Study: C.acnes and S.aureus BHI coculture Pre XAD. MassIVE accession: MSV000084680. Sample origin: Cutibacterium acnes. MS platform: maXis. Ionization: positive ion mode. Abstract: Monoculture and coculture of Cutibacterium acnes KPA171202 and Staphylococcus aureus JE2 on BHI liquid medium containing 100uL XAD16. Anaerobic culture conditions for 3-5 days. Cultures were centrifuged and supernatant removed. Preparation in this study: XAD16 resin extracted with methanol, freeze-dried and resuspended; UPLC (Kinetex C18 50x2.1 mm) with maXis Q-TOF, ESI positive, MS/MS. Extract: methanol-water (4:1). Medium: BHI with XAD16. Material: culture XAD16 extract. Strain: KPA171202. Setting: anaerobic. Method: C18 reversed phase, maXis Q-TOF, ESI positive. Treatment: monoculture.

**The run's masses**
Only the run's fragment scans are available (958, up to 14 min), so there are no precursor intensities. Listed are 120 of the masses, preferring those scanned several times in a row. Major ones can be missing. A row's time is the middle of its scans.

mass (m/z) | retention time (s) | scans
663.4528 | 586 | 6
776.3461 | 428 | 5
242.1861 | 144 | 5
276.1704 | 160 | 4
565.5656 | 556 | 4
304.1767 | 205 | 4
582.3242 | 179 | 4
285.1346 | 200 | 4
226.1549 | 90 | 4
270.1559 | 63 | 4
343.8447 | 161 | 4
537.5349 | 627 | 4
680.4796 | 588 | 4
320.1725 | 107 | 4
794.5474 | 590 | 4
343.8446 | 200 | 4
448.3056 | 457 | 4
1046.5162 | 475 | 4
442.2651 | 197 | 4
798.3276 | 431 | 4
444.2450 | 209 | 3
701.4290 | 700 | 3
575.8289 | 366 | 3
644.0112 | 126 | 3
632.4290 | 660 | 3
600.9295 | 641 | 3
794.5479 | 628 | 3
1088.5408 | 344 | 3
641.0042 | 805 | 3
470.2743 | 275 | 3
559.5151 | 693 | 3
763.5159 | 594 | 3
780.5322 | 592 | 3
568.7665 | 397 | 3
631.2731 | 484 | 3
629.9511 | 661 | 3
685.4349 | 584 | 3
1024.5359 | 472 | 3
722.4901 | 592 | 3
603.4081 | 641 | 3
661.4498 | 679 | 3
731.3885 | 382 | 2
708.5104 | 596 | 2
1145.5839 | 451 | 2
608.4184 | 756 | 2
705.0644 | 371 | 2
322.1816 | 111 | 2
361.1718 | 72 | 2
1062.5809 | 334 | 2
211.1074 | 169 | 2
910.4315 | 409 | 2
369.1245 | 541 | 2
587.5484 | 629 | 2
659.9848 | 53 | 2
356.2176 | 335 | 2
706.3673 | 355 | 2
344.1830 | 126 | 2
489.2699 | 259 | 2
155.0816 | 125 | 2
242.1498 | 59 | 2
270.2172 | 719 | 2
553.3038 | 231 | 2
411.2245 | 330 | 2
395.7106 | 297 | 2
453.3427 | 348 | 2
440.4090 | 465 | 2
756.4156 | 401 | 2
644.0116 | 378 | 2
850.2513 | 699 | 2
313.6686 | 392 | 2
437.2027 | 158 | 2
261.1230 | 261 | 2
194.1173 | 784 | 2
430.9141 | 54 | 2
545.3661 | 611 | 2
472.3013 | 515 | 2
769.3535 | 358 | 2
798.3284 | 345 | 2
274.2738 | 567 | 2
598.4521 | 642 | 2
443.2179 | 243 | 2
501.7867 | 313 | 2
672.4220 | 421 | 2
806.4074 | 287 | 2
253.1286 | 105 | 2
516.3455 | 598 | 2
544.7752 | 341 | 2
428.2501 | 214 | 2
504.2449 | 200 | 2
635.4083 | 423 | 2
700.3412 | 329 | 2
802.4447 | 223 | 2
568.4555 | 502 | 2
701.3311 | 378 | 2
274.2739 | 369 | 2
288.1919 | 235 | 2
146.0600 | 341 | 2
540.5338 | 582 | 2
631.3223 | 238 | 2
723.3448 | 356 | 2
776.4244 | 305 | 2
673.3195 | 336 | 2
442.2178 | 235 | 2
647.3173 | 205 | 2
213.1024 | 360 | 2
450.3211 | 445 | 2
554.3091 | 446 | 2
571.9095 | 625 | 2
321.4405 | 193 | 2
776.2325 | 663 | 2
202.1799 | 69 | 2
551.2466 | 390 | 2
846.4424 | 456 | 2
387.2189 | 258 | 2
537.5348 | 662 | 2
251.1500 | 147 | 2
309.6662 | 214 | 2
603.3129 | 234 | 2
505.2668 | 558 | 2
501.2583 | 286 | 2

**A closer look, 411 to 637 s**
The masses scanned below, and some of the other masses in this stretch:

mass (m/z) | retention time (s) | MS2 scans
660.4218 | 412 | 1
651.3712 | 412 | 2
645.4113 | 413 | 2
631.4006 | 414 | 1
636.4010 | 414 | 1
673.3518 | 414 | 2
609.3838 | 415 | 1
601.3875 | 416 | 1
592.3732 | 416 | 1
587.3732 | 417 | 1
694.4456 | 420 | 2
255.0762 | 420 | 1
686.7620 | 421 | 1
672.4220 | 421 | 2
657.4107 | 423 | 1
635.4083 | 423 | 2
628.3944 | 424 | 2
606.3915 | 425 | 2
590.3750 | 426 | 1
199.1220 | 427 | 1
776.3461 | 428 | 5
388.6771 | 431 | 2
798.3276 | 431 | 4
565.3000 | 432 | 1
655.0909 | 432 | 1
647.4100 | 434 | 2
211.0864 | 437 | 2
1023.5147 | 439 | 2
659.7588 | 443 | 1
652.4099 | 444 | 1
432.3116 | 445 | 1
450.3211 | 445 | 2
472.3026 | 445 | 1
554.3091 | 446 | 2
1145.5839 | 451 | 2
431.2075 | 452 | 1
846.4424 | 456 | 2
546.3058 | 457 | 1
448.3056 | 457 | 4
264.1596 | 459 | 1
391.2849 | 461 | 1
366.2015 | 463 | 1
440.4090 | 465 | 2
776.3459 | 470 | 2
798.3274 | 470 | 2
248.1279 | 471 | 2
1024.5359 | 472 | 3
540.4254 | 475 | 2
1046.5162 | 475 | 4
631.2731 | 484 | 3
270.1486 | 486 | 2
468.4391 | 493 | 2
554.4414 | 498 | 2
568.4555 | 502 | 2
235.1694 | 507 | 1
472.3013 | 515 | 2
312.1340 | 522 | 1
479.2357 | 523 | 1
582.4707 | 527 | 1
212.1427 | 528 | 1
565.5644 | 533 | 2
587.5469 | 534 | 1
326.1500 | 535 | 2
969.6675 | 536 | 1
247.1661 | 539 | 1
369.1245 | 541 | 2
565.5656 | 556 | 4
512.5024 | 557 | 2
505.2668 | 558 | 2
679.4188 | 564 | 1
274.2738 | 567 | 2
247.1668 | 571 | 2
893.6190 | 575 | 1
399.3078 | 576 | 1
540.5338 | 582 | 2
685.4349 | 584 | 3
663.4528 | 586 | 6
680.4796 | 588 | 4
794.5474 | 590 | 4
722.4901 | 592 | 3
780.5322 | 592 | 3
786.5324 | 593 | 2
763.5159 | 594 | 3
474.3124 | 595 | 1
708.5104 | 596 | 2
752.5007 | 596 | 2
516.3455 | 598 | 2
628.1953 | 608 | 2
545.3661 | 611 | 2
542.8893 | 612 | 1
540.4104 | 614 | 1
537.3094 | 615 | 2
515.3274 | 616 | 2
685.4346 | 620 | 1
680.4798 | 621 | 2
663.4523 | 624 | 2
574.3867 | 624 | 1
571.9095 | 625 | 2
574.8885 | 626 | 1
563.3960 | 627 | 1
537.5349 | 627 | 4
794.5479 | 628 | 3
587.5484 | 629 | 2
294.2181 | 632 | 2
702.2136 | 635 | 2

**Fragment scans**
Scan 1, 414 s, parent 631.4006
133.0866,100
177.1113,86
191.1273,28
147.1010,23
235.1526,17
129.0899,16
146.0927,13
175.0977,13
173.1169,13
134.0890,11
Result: Low-mass fragments fit 173.1169 C9H17O3+, 147.1010 C7H15O3+, 146.0927 C5H12N3O2+.

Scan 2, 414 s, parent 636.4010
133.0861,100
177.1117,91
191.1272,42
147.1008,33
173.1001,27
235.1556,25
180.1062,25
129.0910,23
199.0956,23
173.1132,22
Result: Low-mass fragments fit 133.0861 C6H13O3+, 129.0910 C7H13O2+.

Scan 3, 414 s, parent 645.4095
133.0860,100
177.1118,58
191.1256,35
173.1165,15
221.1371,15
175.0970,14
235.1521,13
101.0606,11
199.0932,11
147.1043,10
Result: Low-mass fragments fit 133.0860 C6H13O3+.

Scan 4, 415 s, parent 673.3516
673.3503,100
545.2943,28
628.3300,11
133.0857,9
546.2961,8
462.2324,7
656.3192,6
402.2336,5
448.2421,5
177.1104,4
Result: C31H50N6NaO9+; most likely C31H50N6O9 as [M+Na]+. No structure assigned.
Fragment ions:
- 673.3503 C31H50N6NaO9+ (precursor)
- 628.3300 C30H47N5NaO8+ loss of CH3NO
- 462.2324 C20H33N5NaO6+
- 448.2421 C21H35N3NaO6+

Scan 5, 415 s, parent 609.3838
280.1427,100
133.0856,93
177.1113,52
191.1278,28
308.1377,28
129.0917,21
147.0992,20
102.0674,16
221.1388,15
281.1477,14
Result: Low-mass fragments fit 133.0856 C6H13O3+.

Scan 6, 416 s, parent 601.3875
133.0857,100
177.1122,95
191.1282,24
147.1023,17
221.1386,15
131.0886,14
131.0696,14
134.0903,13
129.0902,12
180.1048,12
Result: Low-mass fragments fit 133.0857 C6H13O3+.

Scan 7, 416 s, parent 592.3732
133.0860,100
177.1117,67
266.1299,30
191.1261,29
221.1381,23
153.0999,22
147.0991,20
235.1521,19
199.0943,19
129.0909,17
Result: Low-mass fragments fit 133.0860 C6H13O3+, 129.0909 C7H13O2+.

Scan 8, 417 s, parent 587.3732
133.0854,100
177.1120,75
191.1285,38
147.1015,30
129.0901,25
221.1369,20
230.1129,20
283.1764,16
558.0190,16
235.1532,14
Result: Low-mass fragments fit 147.1015 C7H15O3+, 133.0854 C6H13O3+.

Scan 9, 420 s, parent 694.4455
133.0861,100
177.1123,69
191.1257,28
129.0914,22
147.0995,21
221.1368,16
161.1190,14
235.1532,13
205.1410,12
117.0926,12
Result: Low-mass fragments fit 133.0861 C6H13O3+, 129.0914 C7H13O2+.

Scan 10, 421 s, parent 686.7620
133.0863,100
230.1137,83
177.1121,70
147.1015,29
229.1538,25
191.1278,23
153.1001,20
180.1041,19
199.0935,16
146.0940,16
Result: Low-mass fragments fit 147.1015 C7H15O3+, 133.0863 C6H13O3+.

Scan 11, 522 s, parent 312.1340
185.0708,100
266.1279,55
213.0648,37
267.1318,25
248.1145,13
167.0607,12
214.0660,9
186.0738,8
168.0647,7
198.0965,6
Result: Tentatively CC(C)C(NC(=O)c1cc2c(cn1)[nH]c1ccccc12)C(=O)O (C17H17N3O3, [M+H]+).
Chance of each structure for C17H17N3O3 [M+H]+:
- 0.54 CC(C)C(NC(=O)c1cc2c(cn1)[nH]c1ccccc12)C(=O)O
- 0.05 CC(C)C(NC(=O)c1nccc2c1[nH]c1ccccc12)C(=O)O (in silico)
- 0.41 not listed
Fragment ions:
- 266.1279 C16H16N3O+ loss of CH2O2
- 248.1145 C13H16N2O3+•
- 213.0648 C12H9N2O2+ loss of C5H9NO
- 185.0708 C11H9N2O+
- 168.0647 C8H10NO3+
- 167.0607 C11H7N2+

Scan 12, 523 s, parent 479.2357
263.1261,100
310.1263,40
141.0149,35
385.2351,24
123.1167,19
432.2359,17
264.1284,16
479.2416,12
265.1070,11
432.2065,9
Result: C22H36N2NaO8+; most likely C22H36N2O8 as [M+Na]+. No structure assigned.
Fragment ions:
- 479.2416 C22H36N2NaO8+ (precursor)
- 310.1263 C13H21NNaO6+
- 265.1070 C14H17O5+
- 263.1261 C13H20NaO4+
- 123.1167 C9H15+

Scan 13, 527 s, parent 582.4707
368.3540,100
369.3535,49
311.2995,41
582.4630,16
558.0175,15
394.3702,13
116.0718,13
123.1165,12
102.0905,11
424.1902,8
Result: Ion formula probably C34H64NO6+. This scan alone may not settle the call.

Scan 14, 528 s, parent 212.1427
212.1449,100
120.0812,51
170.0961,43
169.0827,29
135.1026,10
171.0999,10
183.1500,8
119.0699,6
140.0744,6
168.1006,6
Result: Neutral losses: C3H6 to 170.0961. Low-mass fragments fit 170.0961 C12H12N+, 120.0812 C8H10N+.

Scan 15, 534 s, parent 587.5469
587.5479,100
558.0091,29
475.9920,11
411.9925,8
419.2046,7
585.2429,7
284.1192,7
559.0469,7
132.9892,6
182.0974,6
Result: The ion is C36H72N2NaO2+. This ion alone may not settle the call.

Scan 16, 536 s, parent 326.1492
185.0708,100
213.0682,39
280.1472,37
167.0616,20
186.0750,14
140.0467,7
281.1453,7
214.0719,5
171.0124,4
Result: The ion is C18H20N3O3+. This scan alone may not settle the call.

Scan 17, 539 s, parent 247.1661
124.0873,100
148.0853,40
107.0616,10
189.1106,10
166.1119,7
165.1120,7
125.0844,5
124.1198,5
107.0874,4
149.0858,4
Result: Ion formula probably C12H19N6+. This ion alone may not settle the call.
Fragment ions:
- 124.0873 C6H10N3+

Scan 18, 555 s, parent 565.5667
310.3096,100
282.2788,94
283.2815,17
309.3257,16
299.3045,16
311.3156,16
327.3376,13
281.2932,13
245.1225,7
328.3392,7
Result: [M+H]+ of C36H72N2O2; probably N-[2-(hexadecanoylamino)ethyl]octadecanamide, CCCCCCCCCCCCCCCCCC(=O)NCCNC(=O)CCCCCCCCCCCCCCC or a near isomer.
Fragment ions:
- 327.3376 C20H43N2O+
- 310.3096 C20H40NO+
- 309.3257 C20H41N2+
- 299.3045 C18H39N2O+
- 282.2788 C18H36NO+

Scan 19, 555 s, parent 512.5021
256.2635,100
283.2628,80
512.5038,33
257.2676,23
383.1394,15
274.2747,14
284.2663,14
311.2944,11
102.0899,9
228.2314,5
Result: The ion is C32H66NO3+. This scan alone may not settle the call.
Fragment ions:
- 512.5038 C32H66NO3+ (precursor)
- 311.2944 C20H39O2+
- 283.2628 C18H35O2+
- 274.2747 C16H36NO2+
- 256.2635 C16H34NO+
- 228.2314 C14H30NO+

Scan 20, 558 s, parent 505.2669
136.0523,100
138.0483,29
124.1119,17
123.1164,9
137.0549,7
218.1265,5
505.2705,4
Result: Low-mass fragments fit 124.1119 C8H14N+, 123.1164 C9H15+.

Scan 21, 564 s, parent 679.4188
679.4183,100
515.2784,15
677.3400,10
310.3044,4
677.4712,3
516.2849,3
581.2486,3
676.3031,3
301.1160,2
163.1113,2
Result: Ion formula probably C39H60NaO8+. This ion alone may not settle the call.

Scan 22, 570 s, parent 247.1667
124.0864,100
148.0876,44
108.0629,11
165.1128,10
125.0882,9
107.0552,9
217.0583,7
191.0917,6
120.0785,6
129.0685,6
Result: The ion is C12H19N6+. This scan alone may not settle the call.
Fragment ions:
- 165.1128 C8H13N4+ loss of C4H6N2
- 148.0876 C8H10N3+ loss of C4H9N3
- 124.0864 C6H10N3+

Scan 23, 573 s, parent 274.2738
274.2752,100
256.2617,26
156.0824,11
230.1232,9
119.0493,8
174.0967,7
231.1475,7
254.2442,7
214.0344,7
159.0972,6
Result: Ion formula probably C16H36NO2+.

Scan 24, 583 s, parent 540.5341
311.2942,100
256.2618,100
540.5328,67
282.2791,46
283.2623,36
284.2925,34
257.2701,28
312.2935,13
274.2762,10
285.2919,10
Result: Ion formula probably C34H70NO3+. This scan alone may not settle the call.

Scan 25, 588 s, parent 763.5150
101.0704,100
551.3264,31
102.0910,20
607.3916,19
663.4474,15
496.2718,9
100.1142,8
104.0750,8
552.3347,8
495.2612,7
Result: Low-mass fragments fit 102.0910 C5H12NO+, 101.0704 C4H9N2O+.

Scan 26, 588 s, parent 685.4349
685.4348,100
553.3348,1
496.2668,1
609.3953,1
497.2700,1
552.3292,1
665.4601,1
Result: Ion formula probably C42H63NaO4P+. This ion alone may not settle the call.

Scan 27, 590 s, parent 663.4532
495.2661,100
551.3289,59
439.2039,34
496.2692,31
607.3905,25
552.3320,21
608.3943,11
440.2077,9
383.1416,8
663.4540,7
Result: [M+H]+ of Tris(2,4-di-tert-butylphenyl)phosphate (C42H63O4P); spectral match. CC(C)(C)c1ccc(OP(=O)(Oc2ccc(C(C)(C)C)cc2C(C)(C)C)Oc2ccc(C(C)(C)C)cc2C(C)(C)C)c(C(C)(C)C)c1 Stereochemistry is not determined. Compound class: Organic acids and derivatives > Organic phosphoric acids and derivatives.
Fragment ions:
- 663.4540 C42H64O4P+ (precursor)
- 607.3905 C38H56O4P+ loss of C4H8
- 551.3289 C34H48O4P+
- 495.2661 C30H40O4P+
- 439.2039 C26H32O4P+
- 383.1416 C22H24O4P+

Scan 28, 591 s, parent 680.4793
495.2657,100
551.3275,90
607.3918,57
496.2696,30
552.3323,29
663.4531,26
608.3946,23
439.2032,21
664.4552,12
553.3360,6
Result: Comes out with scan 27, and together they fit one molecule, C42H63O4P, as [M+H]+ there and [M+NH4]+ here. Likely Tris(2,4-di-tert-butylphenyl)phosphate, CC(C)(C)c1ccc(OP(=O)(Oc2ccc(C(C)(C)C)cc2C(C)(C)C)Oc2ccc(C(C)(C)C)cc2C(C)(C)C)c(C(C)(C)C)c1 (C42H63O4P, [M+NH4]+). Likely class: Organic phosphoric acids and derivatives.
Chance of each structure for C42H63O4P [M+NH4]+:
- 0.80 Tris(2,4-di-tert-butylphenyl)phosphate, CC(C)(C)c1ccc(OP(=O)(Oc2ccc(C(C)(C)C)cc2C(C)(C)C)Oc2ccc(C(C)(C)C)cc2C(C)(C)C)c(C(C)(C)C)c1
- 0.20 not listed
Fragment ions:
- 663.4531 C42H64O4P+ loss of NH3
- 607.3918 C38H56O4P+ loss of C4H11N
- 551.3275 C34H48O4P+
- 495.2657 C30H40O4P+
- 439.2032 C26H32O4P+

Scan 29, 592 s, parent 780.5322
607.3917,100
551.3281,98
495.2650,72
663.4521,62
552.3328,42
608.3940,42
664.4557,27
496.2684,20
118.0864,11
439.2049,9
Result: Low-mass fragments fit 118.0864 C5H12NO2+.

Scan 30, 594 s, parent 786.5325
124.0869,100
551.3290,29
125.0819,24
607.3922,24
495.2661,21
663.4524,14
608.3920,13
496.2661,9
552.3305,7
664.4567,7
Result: Low-mass fragments fit 125.0819 C5H9N4+, 124.0869 C6H10N3+.

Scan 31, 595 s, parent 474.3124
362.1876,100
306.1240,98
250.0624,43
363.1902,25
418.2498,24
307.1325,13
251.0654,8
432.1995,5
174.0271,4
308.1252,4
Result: Ion formula probably C28H45NO3P+. Likely class: Benzene and substituted derivatives.
Chance of each structure for C28H44NO3P [M+H]+:
- 0.18 CC(C)(C)c1ccc(OP(N)(=O)Oc2ccc(C(C)(C)C)cc2C(C)(C)C)c(C(C)(C)C)c1 (in silico)
- 0.82 not listed
Fragment ions:
- 418.2498 C24H37NO3P+ loss of C4H8
- 362.1876 C20H29NO3P+
- 307.1325 C16H22NO3P+•
- 250.0624 C12H13NO3P+

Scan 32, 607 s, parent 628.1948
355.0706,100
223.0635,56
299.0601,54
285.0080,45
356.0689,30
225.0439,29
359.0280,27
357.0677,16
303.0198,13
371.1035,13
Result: Likely siloxane background ion.

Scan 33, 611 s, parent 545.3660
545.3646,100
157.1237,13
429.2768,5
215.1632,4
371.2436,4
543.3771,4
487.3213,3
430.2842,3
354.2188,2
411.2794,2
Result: Ion formula probably C27H54NaO9+. This ion alone may not settle the call.

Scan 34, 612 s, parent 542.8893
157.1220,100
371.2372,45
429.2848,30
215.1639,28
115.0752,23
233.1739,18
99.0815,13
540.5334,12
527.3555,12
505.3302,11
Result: Low-mass fragments fit 157.1220 C9H17O2+, 115.0752 C6H11O2+.

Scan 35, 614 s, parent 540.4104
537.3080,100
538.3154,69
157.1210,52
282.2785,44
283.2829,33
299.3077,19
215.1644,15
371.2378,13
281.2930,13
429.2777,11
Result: Ion formula probably C27H58NO9+. Some main peaks are unassigned, so the spectrum may be mixed.

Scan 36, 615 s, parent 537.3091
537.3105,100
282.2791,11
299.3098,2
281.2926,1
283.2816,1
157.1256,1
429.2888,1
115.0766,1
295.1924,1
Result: Ion formula probably C31H47NaO4P+. This ion alone may not settle the call.

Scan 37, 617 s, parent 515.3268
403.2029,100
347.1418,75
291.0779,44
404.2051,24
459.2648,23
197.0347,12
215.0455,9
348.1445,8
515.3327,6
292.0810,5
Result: C31H48O4P+; most likely C31H47O4P as [M+H]+. No structure assigned.
Chance of each structure for C31H47O4P [M+H]+:
- 0.06 CC(=O)CP(=O)(Oc1ccc(C(C)(C)C)cc1C(C)(C)C)Oc1ccc(C(C)(C)C)cc1C(C)(C)C (in silico)
- 0.06 CC(C)(C)c1cc2c(c(C(C)(C)C)c1)OP(=O)(O)Oc1c(cc(C(C)(C)C)cc1C(C)(C)C)CCC2
- 0.88 not listed
Fragment ions:
- 515.3327 C31H48O4P+ (precursor)
- 459.2648 C27H40O4P+ loss of C4H8
- 403.2029 C23H32O4P+
- 291.0779 C15H16O4P+

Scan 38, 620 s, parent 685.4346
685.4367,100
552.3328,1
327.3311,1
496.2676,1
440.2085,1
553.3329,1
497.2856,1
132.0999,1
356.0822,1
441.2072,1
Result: Ion formula probably C42H63NaO4P+. This ion alone may not settle the call.

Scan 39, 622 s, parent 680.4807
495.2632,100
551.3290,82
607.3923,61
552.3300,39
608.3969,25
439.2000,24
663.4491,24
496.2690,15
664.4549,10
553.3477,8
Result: Ion formula probably C42H67NO4P+.

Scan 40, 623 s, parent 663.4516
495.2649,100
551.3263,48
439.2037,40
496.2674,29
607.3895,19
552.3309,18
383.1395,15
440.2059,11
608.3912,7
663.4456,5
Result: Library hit: Tris(2,4-di-tert-butylphenyl)phosphate; C42H63O4P; [M+H]+; CC(C)(C)c1ccc(OP(=O)(Oc2ccc(C(C)(C)C)cc2C(C)(C)C)Oc2ccc(C(C)(C)C)cc2C(C)(C)C)c(C(C)(C)C)c1. Compound class: Organic phosphoric acids and derivatives.
Fragment ions:
- 663.4456 C42H64O4P+ (precursor)
- 607.3895 C38H56O4P+ loss of C4H8
- 551.3263 C34H48O4P+
- 495.2649 C30H40O4P+
- 439.2037 C26H32O4P+
- 383.1395 C22H24O4P+

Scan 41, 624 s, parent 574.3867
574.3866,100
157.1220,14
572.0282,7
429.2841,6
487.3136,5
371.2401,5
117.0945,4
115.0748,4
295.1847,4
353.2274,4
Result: Low-mass fragments fit 157.1220 C9H17O2+, 115.0748 C6H11O2+.

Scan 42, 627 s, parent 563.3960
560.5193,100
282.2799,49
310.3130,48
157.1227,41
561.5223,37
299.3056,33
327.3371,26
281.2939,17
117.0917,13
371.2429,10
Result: Low-mass fragments fit 157.1227 C9H17O2+.

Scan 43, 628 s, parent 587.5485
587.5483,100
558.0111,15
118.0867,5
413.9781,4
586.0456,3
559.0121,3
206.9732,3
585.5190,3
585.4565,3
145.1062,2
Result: The ion is C36H72N2NaO2+. This ion alone may not settle the call.

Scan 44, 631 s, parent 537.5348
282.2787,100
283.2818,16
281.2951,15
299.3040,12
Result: [M+H]+ of C34H68N2O2; a weak lead is N-[2-(hexadecanoylamino)ethyl]hexadecanamide, CCCCCCCCCCCCCCCC(=O)NCCNC(=O)CCCCCCCCCCCCCCC or something close to it. Likely class: Fatty Acyls.
Fragment ions:
- 282.2787 C18H36NO+
- 281.2951 C18H37N2+

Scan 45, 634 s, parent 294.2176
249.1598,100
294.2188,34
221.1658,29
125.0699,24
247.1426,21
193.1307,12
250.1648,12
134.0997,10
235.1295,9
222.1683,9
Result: Ion formula probably C16H28N3O2+. This scan alone may not settle the call.
Fragment ions:
- 294.2188 C16H28N3O2+ (precursor)
- 249.1598 C14H21N2O2+ loss of C2H7N
- 125.0699 C6H9N2O+

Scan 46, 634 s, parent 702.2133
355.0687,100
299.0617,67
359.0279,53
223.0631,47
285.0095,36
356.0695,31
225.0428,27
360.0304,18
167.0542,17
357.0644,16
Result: Likely siloxane background ion.

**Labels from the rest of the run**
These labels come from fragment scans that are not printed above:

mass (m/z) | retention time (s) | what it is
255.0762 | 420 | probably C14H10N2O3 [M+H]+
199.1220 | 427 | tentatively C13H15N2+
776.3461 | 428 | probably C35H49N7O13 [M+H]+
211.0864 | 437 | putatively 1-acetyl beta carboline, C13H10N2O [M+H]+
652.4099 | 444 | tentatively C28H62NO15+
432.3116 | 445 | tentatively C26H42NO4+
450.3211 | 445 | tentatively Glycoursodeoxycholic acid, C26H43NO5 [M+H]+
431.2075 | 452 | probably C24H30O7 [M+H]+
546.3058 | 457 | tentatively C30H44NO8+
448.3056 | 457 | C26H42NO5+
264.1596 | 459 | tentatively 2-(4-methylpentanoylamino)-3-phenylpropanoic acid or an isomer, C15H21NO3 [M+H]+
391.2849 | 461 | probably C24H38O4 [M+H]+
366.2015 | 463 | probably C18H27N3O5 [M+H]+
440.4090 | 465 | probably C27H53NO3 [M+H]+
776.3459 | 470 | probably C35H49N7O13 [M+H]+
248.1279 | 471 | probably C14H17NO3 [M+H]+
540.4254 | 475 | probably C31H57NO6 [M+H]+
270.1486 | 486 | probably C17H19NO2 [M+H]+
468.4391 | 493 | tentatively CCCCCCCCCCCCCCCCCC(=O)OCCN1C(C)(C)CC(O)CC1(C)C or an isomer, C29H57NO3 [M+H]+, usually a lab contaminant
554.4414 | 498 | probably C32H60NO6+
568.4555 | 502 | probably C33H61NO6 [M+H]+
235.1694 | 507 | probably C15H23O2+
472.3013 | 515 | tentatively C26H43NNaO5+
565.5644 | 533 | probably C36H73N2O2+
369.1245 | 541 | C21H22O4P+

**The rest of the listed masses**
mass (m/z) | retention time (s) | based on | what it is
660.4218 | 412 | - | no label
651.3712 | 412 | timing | probably [M+H]+ of the molecule that gives 673.3518 (C31H50N6O9)
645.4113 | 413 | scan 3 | no label
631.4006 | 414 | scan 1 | no label
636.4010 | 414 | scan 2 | no label
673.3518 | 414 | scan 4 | probably C31H50N6O9 [M+Na]+
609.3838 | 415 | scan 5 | no label
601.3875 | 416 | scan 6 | no label
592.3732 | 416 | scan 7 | no label
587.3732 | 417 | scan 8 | no label
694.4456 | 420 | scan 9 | no label
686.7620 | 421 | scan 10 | no label
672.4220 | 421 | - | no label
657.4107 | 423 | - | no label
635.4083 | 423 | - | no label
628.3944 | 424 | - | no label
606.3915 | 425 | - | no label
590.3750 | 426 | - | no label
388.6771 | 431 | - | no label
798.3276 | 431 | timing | probably [M+Na]+ of the molecule that gives 776.3461 (C35H49N7O13)
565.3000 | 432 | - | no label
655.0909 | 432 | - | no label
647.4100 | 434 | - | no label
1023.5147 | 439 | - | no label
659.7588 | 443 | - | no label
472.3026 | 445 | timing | probably [M+Na]+ of the molecule that gives 450.3211 (tentatively Glycoursodeoxycholic acid)
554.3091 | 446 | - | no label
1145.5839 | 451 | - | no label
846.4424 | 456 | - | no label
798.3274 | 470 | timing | probably [M+Na]+ of the molecule that gives 776.3459 (C35H49N7O13)
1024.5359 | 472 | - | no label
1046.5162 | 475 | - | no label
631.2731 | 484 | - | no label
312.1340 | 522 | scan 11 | tentatively CC(C)C(NC(=O)c1cc2c(cn1)[nH]c1ccccc12)C(=O)O, C17H17N3O3 [M+H]+
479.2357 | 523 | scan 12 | probably C22H36N2O8 [M+Na]+
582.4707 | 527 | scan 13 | tentatively C34H64NO6+
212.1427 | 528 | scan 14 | no label
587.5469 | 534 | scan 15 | probably C36H72N2NaO2+
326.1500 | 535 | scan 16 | probably C18H20N3O3+
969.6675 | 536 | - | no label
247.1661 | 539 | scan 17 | tentatively C12H19N6+
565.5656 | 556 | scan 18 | likely N-[2-(hexadecanoylamino)ethyl]octadecanamide or an isomer, C36H72N2O2 [M+H]+, usually a lab contaminant
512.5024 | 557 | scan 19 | probably C32H66NO3+
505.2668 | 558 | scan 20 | no label
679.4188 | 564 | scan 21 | tentatively C39H60NaO8+
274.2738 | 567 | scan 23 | tentatively C16H36NO2+
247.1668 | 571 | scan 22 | probably C12H19N6+
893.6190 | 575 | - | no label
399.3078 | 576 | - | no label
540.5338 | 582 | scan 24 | tentatively C34H70NO3+
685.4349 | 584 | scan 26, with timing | probably [M+Na]+ of the molecule that gives 663.4528 (putatively Tris(2,4-di-tert-butylphenyl)phosphate), usually a lab contaminant
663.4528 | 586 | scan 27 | putatively Tris(2,4-di-tert-butylphenyl)phosphate, C42H63O4P [M+H]+, usually a lab contaminant
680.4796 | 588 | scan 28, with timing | probably [M+NH4]+ of the molecule that gives 663.4528 (putatively Tris(2,4-di-tert-butylphenyl)phosphate), usually a lab contaminant
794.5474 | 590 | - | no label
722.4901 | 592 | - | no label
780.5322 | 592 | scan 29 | no label
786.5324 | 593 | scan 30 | no label
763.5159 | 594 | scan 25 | no label
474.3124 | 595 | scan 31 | tentatively C28H45NO3P+
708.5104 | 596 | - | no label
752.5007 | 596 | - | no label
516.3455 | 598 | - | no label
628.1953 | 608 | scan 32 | probably a siloxane background ion
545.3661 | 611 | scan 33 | tentatively C27H54NaO9+
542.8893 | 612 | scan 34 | no label
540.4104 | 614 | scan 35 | tentatively C27H58NO9+ (the spectrum may be mixed)
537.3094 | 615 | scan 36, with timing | probably [M+Na]+ of the molecule that gives 515.3274 (C31H47O4P)
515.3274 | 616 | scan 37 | probably C31H47O4P [M+H]+
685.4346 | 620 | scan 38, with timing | probably [M+Na]+ of the molecule that gives 663.4523 (putatively Tris(2,4-di-tert-butylphenyl)phosphate), usually a lab contaminant
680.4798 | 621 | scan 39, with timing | probably [M+NH4]+ of the molecule that gives 663.4523 (putatively Tris(2,4-di-tert-butylphenyl)phosphate), usually a lab contaminant
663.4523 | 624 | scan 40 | putatively Tris(2,4-di-tert-butylphenyl)phosphate, C42H63O4P [M+H]+, usually a lab contaminant
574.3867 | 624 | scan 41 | no label
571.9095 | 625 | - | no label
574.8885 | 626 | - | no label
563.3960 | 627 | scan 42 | no label
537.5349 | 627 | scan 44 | tentatively N-[2-(hexadecanoylamino)ethyl]hexadecanamide or an isomer, C34H68N2O2 [M+H]+, usually a lab contaminant
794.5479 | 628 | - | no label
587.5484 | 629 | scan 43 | probably C36H72N2NaO2+
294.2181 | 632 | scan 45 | tentatively C16H28N3O2+
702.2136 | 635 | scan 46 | probably a siloxane background ion

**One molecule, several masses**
- At 414 s, 2 masses probably come from one molecule, C31H50N6O9: 673.3518 [M+Na]+ and 651.3712 [M+H]+.
- At 428 s, 2 masses probably come from one molecule, C35H49N7O13: 776.3461 [M+H]+ and 798.3276 [M+Na]+.
- At 445 s, 2 masses probably come from one molecule, tentatively Glycoursodeoxycholic acid (C26H43NO5): 450.3211 [M+H]+ and 472.3026 [M+Na]+.
- At 470 s, 2 masses probably come from one molecule, C35H49N7O13: 776.3459 [M+H]+ and 798.3274 [M+Na]+.
- At 586 s, 3 masses probably come from one molecule, putatively Tris(2,4-di-tert-butylphenyl)phosphate (C42H63O4P), usually a lab contaminant: 663.4528 [M+H]+, 685.4349 [M+Na]+ and 680.4796 [M+NH4]+.
- At 616 s, 2 masses probably come from one molecule, C31H47O4P: 515.3274 [M+H]+ and 537.3094 [M+Na]+.
- At 624 s, 3 masses probably come from one molecule, putatively Tris(2,4-di-tert-butylphenyl)phosphate (C42H63O4P), usually a lab contaminant: 663.4523 [M+H]+, 685.4346 [M+Na]+ and 680.4798 [M+NH4]+.